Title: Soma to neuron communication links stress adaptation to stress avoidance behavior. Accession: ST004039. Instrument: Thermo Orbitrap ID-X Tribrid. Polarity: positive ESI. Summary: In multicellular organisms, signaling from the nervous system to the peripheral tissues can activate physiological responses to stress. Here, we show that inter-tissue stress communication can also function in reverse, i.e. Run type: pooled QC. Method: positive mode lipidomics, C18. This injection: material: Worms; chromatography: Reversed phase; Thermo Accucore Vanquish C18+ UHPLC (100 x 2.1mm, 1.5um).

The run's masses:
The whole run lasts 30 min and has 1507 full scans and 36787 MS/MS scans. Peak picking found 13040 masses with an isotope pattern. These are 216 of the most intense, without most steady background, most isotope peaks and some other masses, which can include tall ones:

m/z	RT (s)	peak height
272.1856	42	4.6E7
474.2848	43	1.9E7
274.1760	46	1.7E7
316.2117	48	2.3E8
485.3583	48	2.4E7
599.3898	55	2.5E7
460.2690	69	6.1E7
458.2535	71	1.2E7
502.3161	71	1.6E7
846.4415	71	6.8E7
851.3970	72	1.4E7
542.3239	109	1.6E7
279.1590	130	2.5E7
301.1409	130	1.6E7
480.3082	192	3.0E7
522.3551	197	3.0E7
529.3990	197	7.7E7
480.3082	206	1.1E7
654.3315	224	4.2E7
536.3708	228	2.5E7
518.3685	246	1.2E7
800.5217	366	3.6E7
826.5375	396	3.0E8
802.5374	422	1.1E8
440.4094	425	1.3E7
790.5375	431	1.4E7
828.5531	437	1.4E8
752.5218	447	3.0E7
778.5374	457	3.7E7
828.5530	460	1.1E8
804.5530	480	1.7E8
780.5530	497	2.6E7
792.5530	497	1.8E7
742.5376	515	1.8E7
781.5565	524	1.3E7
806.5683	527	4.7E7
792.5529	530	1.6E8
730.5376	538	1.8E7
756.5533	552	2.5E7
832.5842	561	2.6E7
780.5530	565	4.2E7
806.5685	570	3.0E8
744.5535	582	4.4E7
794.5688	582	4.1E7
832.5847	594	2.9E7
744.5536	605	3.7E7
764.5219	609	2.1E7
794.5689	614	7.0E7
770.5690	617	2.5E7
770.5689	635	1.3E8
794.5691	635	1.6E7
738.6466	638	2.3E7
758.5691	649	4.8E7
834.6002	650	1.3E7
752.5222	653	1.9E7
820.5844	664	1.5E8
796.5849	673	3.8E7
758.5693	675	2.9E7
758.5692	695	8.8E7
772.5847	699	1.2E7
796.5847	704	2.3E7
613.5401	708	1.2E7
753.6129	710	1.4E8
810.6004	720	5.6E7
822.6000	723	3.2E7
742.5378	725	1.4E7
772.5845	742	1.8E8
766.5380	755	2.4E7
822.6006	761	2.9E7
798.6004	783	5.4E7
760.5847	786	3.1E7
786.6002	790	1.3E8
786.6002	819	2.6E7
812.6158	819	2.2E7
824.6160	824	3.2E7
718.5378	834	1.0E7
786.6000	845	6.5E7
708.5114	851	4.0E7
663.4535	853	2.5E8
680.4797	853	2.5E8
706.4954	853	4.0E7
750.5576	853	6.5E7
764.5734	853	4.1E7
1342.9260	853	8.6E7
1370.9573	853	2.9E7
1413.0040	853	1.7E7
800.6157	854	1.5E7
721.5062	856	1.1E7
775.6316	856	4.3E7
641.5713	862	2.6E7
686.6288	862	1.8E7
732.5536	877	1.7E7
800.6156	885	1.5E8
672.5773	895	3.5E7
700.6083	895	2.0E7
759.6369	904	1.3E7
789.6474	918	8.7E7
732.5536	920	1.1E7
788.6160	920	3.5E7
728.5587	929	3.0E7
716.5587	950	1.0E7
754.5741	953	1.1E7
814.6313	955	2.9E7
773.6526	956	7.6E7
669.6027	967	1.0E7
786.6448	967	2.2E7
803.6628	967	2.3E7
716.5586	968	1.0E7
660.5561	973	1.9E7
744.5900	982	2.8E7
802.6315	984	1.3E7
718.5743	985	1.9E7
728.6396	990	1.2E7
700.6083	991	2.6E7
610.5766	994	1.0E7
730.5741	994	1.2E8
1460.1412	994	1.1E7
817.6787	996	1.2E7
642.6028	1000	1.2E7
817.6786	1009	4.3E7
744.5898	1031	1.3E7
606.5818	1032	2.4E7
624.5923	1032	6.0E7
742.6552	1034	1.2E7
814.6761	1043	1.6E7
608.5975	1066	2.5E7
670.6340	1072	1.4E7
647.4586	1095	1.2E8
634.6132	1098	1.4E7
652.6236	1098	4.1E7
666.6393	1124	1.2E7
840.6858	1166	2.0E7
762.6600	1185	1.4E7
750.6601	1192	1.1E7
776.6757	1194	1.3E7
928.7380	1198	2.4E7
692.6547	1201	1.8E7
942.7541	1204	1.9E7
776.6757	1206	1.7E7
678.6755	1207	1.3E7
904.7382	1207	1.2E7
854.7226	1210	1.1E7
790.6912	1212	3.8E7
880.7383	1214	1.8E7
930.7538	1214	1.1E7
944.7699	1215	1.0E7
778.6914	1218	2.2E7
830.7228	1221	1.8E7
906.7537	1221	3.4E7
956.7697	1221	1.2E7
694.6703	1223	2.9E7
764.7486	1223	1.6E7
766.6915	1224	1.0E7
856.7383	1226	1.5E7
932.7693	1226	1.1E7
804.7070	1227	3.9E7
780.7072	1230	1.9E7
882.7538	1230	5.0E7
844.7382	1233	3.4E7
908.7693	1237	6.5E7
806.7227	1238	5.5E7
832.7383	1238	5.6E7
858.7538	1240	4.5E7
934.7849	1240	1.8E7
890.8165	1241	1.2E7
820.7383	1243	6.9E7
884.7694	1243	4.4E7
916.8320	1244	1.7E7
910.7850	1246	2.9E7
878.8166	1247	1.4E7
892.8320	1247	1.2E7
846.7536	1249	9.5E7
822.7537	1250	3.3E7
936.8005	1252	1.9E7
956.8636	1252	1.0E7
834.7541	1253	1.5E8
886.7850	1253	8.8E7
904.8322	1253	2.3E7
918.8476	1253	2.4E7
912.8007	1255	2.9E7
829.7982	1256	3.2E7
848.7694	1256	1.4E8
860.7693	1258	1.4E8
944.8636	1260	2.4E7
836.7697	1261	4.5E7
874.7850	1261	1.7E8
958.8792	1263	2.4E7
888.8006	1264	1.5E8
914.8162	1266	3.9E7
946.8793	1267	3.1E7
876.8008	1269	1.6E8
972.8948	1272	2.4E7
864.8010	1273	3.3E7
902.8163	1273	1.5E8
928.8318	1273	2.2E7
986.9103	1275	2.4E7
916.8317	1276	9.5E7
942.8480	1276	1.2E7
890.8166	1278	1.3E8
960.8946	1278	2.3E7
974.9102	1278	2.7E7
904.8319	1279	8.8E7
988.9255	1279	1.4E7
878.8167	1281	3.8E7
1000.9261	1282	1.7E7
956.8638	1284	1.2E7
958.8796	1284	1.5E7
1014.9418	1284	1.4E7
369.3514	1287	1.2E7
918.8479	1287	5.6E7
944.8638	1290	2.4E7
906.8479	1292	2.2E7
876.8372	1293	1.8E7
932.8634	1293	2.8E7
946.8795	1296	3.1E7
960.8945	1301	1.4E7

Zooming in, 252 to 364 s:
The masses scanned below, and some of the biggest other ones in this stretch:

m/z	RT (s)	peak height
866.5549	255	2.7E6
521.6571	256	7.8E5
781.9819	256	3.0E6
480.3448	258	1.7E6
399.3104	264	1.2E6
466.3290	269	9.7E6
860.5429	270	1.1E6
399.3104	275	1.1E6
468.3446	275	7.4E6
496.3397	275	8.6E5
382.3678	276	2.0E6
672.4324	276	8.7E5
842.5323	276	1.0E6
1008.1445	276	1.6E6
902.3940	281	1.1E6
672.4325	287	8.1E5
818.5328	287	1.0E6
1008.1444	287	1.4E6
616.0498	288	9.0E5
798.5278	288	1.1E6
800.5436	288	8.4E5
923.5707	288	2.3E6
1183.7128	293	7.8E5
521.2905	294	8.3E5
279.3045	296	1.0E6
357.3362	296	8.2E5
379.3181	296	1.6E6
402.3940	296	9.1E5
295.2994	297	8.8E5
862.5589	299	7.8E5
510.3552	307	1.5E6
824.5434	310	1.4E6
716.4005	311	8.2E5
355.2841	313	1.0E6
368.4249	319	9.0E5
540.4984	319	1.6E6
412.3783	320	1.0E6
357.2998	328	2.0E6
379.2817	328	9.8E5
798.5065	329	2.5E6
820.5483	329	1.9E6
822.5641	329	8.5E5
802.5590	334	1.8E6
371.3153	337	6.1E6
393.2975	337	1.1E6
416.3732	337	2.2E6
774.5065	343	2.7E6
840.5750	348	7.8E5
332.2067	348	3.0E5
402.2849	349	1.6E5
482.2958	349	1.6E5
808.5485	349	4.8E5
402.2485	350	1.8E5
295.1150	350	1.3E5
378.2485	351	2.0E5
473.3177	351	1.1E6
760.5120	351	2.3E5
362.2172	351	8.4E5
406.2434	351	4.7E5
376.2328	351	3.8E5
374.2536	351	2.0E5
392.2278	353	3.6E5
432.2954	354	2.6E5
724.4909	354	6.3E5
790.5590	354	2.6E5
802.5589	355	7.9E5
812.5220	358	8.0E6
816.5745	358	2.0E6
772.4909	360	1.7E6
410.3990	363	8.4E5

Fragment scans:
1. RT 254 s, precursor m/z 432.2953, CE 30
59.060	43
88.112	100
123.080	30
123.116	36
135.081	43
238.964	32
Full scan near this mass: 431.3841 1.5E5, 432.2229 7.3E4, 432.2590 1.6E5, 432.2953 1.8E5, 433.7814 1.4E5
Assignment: Tentative composition C22H42NO7+. This scan alone may not settle the call. The spectrum may be mixed.
Peaks: 135.081 C9H11O+; 123.116 C9H15+; 123.080 C8H11O+; 88.112 C5H14N+

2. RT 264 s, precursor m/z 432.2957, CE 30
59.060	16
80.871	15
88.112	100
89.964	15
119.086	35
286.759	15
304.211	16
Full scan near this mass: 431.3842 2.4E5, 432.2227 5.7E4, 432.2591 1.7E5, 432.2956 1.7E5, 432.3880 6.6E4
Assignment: Tentative composition C22H42NO7+. This scan alone may not settle the call. The spectrum may be mixed.
Peaks: 304.211 C15H30NO5+ loss of C7H12O2; 119.086 C9H11+; 88.112 C5H14N+

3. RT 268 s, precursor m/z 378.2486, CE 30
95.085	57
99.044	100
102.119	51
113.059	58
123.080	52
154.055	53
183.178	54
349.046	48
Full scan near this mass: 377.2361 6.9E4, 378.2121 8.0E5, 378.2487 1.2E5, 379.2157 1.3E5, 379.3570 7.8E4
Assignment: Tentative composition C18H36NO7+. This scan alone may not settle the call. The spectrum may be mixed.
Peaks: 123.080 C8H11O+; 113.059 C6H9O2+; 99.044 C5H7O2+; 95.085 C7H11+

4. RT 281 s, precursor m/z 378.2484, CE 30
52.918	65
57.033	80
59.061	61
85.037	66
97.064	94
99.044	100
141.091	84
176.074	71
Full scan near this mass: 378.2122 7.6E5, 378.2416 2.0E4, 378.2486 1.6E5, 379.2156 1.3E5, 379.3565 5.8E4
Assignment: Tentative composition C18H36NO7+. The spectrum may be mixed.
Peaks: 141.091 C8H13O2+; 99.044 C5H7O2+; 97.064 C6H9O+; 57.033 C3H5O+

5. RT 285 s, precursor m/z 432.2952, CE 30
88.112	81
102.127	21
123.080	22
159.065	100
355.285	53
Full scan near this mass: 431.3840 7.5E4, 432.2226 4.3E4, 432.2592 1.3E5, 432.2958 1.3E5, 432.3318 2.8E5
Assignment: Tentative composition C22H42NO7+. This scan alone may not settle the call. The spectrum may be mixed.
Peaks: 355.285 C21H39O4+ loss of CH3NO3; 159.065 C7H11O4+; 123.080 C8H11O+; 102.127 C6H16N+; 88.112 C5H14N+

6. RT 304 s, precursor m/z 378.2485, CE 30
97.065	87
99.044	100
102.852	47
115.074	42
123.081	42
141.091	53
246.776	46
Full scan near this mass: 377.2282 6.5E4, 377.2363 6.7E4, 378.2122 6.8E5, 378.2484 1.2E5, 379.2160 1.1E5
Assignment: Tentative composition C18H36NO7+. The spectrum may be mixed.
Peaks: 141.091 C8H13O2+; 123.081 C8H11O+; 115.074 C6H11O2+; 99.044 C5H7O2+; 97.065 C6H9O+

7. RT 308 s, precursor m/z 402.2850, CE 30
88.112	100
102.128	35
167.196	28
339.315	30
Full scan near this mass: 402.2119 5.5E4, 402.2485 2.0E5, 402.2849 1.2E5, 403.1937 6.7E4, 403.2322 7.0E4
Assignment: Tentative composition C21H40NO6+. The spectrum may be mixed.
Peaks: 102.128 C6H16N+; 88.112 C5H14N+

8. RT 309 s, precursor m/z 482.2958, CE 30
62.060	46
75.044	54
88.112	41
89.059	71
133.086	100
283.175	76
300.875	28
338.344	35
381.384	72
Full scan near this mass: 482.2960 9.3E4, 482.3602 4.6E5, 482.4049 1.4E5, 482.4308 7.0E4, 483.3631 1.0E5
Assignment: Ion formula C22H44NO10+; adduct and structure open. This scan alone may not settle the call. The spectrum may be mixed.
Peaks: 283.175 C12H27O7+ loss of C10H17NO3; 133.086 C6H13O3+; 89.059 C4H9O2+; 88.112 C5H14N+; 75.044 C3H7O2+; 62.060 C2H8NO+

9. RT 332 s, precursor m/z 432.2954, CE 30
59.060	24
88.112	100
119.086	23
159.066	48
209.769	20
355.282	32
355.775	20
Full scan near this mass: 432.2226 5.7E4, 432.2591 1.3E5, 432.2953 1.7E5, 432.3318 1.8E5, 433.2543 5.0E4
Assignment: Tentative composition C22H42NO7+. This scan alone may not settle the call. The spectrum may be mixed.
Peaks: 159.066 C7H11O4+; 119.086 C9H11+; 88.112 C5H14N+

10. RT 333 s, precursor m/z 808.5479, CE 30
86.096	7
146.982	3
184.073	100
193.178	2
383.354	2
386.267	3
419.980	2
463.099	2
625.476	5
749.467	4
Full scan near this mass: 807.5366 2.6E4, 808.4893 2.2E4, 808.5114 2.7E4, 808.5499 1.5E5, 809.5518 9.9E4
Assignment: Tentative composition C45H79NO9P+.
Peaks: 184.073 C5H15NO4P+; 86.096 C5H12N+

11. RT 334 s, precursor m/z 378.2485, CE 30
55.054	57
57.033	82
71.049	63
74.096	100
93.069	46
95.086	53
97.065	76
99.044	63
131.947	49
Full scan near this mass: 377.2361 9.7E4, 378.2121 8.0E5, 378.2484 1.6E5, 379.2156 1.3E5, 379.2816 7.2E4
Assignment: Tentative composition C18H36NO7+. The spectrum may be mixed.
Peaks: 99.044 C5H7O2+; 97.065 C6H9O+; 95.086 C7H11+; 93.069 C7H9+; 71.049 C4H7O+; 57.033 C3H5O+; 55.054 C4H7+

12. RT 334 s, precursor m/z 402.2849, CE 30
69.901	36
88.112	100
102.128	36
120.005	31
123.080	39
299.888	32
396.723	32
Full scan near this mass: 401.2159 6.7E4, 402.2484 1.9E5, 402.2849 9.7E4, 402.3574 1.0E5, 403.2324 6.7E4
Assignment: Tentative composition C21H40NO6+. The spectrum may be mixed.
Peaks: 123.080 C8H11O+; 102.128 C6H16N+; 88.112 C5H14N+

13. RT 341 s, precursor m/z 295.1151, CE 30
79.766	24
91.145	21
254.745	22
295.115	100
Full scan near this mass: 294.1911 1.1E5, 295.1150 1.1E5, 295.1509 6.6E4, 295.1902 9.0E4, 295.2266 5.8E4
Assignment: Ion formula C13H20NaO6+; adduct and structure open. Another ion of the same compound would help confirm this. The spectrum may be mixed.

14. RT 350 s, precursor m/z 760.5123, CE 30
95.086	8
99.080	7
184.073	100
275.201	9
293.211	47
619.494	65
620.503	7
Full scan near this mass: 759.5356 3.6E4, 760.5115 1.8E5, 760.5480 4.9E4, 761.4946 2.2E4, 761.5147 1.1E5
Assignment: Ion formula C40H75NO10P+; adduct and structure open. Class: Glycerophospholipids.
Peaks: 619.494 C38H67O6+ loss of C2H8NO4P; 293.211 C18H29O3+; 184.073 C5H15NO4P+; 99.080 C6H11O+; 95.086 C7H11+

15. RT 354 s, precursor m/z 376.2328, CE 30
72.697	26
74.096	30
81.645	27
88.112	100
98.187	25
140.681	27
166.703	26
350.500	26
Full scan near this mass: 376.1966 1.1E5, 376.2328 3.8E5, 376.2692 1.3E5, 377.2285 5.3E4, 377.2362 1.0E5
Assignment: Tentative composition C18H34NO7+. This scan alone may not settle the call. Some main peaks are unassigned, so the spectrum may be mixed.

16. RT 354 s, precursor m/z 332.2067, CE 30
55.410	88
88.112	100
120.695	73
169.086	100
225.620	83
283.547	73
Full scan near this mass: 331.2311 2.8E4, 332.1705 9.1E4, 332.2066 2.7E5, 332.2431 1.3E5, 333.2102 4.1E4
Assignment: Tentative composition C16H30NO6+. This scan alone may not settle the call. Some main peaks are unassigned, so the spectrum may be mixed.

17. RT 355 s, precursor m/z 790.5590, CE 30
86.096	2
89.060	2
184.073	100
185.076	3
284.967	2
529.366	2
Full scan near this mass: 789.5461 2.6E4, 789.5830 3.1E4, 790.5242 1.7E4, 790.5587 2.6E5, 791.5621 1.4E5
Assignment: Likely formula C42H80NO10P ([M+H]+, ion C42H81NO10P+). Class: Glycerophospholipids.
Peaks: 184.073 C5H15NO4P+

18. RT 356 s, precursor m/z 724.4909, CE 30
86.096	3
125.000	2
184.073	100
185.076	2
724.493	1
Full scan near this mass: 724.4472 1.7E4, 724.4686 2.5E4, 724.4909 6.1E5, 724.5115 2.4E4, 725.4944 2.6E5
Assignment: Likely formula C40H70NO8P ([M+H]+, ion C40H71NO8P+). Class: Glycerophospholipids.
Peaks: 724.493 C40H71NO8P+ (precursor); 184.073 C5H15NO4P+

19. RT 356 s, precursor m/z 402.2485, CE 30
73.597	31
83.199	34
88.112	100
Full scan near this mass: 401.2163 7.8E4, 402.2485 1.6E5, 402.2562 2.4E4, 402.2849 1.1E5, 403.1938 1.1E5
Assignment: Tentative composition C20H36NO7+. Another ion of the same compound would help confirm this. The spectrum may be mixed.
Peaks: 88.112 C5H14N+

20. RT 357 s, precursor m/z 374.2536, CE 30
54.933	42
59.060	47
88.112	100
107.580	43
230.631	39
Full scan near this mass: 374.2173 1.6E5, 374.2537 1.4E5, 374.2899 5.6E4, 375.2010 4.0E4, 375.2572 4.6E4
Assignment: Tentative composition C19H36NO6+. This scan alone may not settle the call. Some main peaks are unassigned, so the spectrum may be mixed. The spectrum may be mixed.

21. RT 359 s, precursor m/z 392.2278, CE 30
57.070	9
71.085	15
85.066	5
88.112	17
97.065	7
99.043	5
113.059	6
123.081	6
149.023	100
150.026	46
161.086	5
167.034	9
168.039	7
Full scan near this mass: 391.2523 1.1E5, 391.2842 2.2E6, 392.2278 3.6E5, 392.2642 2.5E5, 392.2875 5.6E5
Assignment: Tentative composition C18H34NO8+. Another ion of the same compound would help confirm this. The spectrum may be mixed.
Peaks: 167.034 C8H7O4+; 149.023 C8H5O3+; 123.081 C8H11O+; 113.059 C6H9O2+; 99.043 C5H7O2+; 97.065 C6H9O+; 88.112 C5H14N+; 71.085 C5H11+; 57.070 C4H9+

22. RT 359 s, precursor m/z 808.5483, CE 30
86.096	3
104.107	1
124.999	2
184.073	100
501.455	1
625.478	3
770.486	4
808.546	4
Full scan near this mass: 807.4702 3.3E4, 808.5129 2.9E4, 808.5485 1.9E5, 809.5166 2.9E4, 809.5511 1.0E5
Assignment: Tentative composition C45H79NO9P+.
Peaks: 808.546 C45H79NO9P+ (precursor); 184.073 C5H15NO4P+

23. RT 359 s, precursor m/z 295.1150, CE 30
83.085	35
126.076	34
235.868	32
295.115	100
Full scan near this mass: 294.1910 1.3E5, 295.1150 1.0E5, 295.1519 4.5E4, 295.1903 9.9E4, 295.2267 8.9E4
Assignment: Tentative composition C13H20NaO6+. Another ion of the same compound would help confirm this. The spectrum may be mixed.

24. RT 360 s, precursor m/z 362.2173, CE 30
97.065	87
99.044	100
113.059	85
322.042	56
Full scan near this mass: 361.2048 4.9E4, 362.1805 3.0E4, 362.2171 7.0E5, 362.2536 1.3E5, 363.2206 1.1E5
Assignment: Tentative composition C17H32NO7+.
Peaks: 113.059 C6H9O2+; 99.044 C5H7O2+; 97.065 C6H9O+
Possible structures for C17H28O7 [M+NH4]+ (probability): [6-oxo-6-(2-prop-2-enoyloxyethoxy)hexyl] 6-hydroxyhexanoate, C=CC(=O)OCCOC(=O)CCCCCOC(=O)CCCCCO 0.18; none of these 0.82

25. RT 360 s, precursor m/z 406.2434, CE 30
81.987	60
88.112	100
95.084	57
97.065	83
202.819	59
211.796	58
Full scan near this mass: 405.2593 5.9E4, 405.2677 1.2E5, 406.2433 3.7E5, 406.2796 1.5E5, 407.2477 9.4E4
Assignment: Tentative composition C19H36NO8+. This scan alone may not settle the call.

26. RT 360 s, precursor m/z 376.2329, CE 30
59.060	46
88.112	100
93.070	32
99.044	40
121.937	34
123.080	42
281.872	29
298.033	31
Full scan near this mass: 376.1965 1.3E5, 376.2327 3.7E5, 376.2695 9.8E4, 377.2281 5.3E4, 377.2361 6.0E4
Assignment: Tentative composition C18H34NO7+. This scan alone may not settle the call.
Peaks: 123.080 C8H11O+; 99.044 C5H7O2+; 93.070 C7H9+; 88.112 C5H14N+

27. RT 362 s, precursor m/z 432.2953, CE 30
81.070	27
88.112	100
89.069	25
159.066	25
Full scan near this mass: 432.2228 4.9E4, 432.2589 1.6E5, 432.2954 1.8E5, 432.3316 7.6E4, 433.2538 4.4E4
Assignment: Tentative composition C22H42NO7+. This scan alone may not settle the call. The spectrum may be mixed.
Peaks: 159.066 C7H11O4+; 88.112 C5H14N+; 81.070 C6H9+

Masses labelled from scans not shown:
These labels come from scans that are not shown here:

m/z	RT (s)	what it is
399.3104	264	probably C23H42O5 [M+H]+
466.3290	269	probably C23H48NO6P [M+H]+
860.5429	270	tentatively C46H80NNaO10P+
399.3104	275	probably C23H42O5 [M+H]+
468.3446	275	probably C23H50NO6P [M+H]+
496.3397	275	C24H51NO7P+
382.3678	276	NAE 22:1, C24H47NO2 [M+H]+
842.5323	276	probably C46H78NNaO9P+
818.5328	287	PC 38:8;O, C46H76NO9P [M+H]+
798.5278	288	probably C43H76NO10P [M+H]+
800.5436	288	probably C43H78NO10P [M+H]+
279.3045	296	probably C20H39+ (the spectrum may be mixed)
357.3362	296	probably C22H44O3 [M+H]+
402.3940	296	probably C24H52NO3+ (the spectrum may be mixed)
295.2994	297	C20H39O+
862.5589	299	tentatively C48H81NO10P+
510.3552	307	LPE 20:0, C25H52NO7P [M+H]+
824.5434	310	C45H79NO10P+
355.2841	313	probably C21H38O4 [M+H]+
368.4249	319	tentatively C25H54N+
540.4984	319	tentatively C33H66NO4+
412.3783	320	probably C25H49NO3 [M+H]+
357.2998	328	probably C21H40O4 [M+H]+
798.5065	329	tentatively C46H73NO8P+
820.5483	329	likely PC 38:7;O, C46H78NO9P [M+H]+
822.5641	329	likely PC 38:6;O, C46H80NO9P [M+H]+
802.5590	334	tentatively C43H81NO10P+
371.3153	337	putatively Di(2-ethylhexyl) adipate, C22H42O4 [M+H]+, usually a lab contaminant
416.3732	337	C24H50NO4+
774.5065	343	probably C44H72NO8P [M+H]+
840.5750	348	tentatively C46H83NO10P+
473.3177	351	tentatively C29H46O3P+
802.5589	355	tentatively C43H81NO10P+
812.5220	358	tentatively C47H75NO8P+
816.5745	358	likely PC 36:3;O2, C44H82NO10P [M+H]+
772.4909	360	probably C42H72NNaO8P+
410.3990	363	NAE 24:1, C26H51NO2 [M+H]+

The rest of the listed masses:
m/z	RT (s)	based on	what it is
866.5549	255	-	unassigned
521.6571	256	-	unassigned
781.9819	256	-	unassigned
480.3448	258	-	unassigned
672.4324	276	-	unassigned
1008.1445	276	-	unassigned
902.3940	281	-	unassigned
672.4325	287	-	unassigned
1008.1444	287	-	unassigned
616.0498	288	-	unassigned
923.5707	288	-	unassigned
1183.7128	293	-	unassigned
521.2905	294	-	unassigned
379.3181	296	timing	probably [M+Na]+ of the molecule that gives 357.3362 (C22H44O3)
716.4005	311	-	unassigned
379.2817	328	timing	probably [M+Na]+ of the molecule that gives 357.2998 (C21H40O4)
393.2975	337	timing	probably [M+Na]+ of the molecule that gives 371.3153 (putatively Di(2-ethylhexyl) adipate), usually a lab contaminant
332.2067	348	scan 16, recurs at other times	tentatively C16H30NO6+ (the spectrum may be mixed) (perhaps background, or a peak's tail)
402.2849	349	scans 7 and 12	tentatively C21H40NO6+ (the spectrum may be mixed)
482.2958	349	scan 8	probably C22H44NO10+ (the spectrum may be mixed)
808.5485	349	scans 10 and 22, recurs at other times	tentatively C45H79NO9P+ (perhaps background, or a peak's tail)
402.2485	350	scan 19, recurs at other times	tentatively C20H36NO7+ (the spectrum may be mixed) (perhaps background, or a peak's tail)
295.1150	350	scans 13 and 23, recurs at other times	probably C13H20NaO6+ (the spectrum may be mixed) (perhaps background, or a peak's tail)
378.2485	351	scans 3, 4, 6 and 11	tentatively C18H36NO7+ (the spectrum may be mixed)
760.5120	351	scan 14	C40H75NO10P+
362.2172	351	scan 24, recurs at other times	tentatively C17H32NO7+ (perhaps background, or a peak's tail)
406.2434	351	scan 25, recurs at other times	tentatively C19H36NO8+ (perhaps background, or a peak's tail)
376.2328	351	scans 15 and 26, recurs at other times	tentatively C18H34NO7+ (the spectrum may be mixed) (perhaps background, or a peak's tail)
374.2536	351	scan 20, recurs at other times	tentatively C19H36NO6+ (the spectrum may be mixed) (perhaps background, or a peak's tail)
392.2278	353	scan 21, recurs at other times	tentatively C18H34NO8+ (the spectrum may be mixed) (perhaps background, or a peak's tail)
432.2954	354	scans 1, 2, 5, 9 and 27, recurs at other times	tentatively C22H42NO7+ (the spectrum may be mixed) (perhaps background, or a peak's tail)
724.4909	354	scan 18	probably C40H70NO8P [M+H]+
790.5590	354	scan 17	probably C42H80NO10P [M+H]+

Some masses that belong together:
- At 296 s, 2 masses probably come from one molecule, C22H44O3: 357.3362 [M+H]+ and 379.3181 [M+Na]+.
- At 328 s, 2 masses probably come from one molecule, C21H40O4: 357.2998 [M+H]+ and 379.2817 [M+Na]+.
- At 337 s, 2 masses probably come from one molecule, putatively Di(2-ethylhexyl) adipate (C22H42O4), usually a lab contaminant: 371.3153 [M+H]+ and 393.2975 [M+Na]+.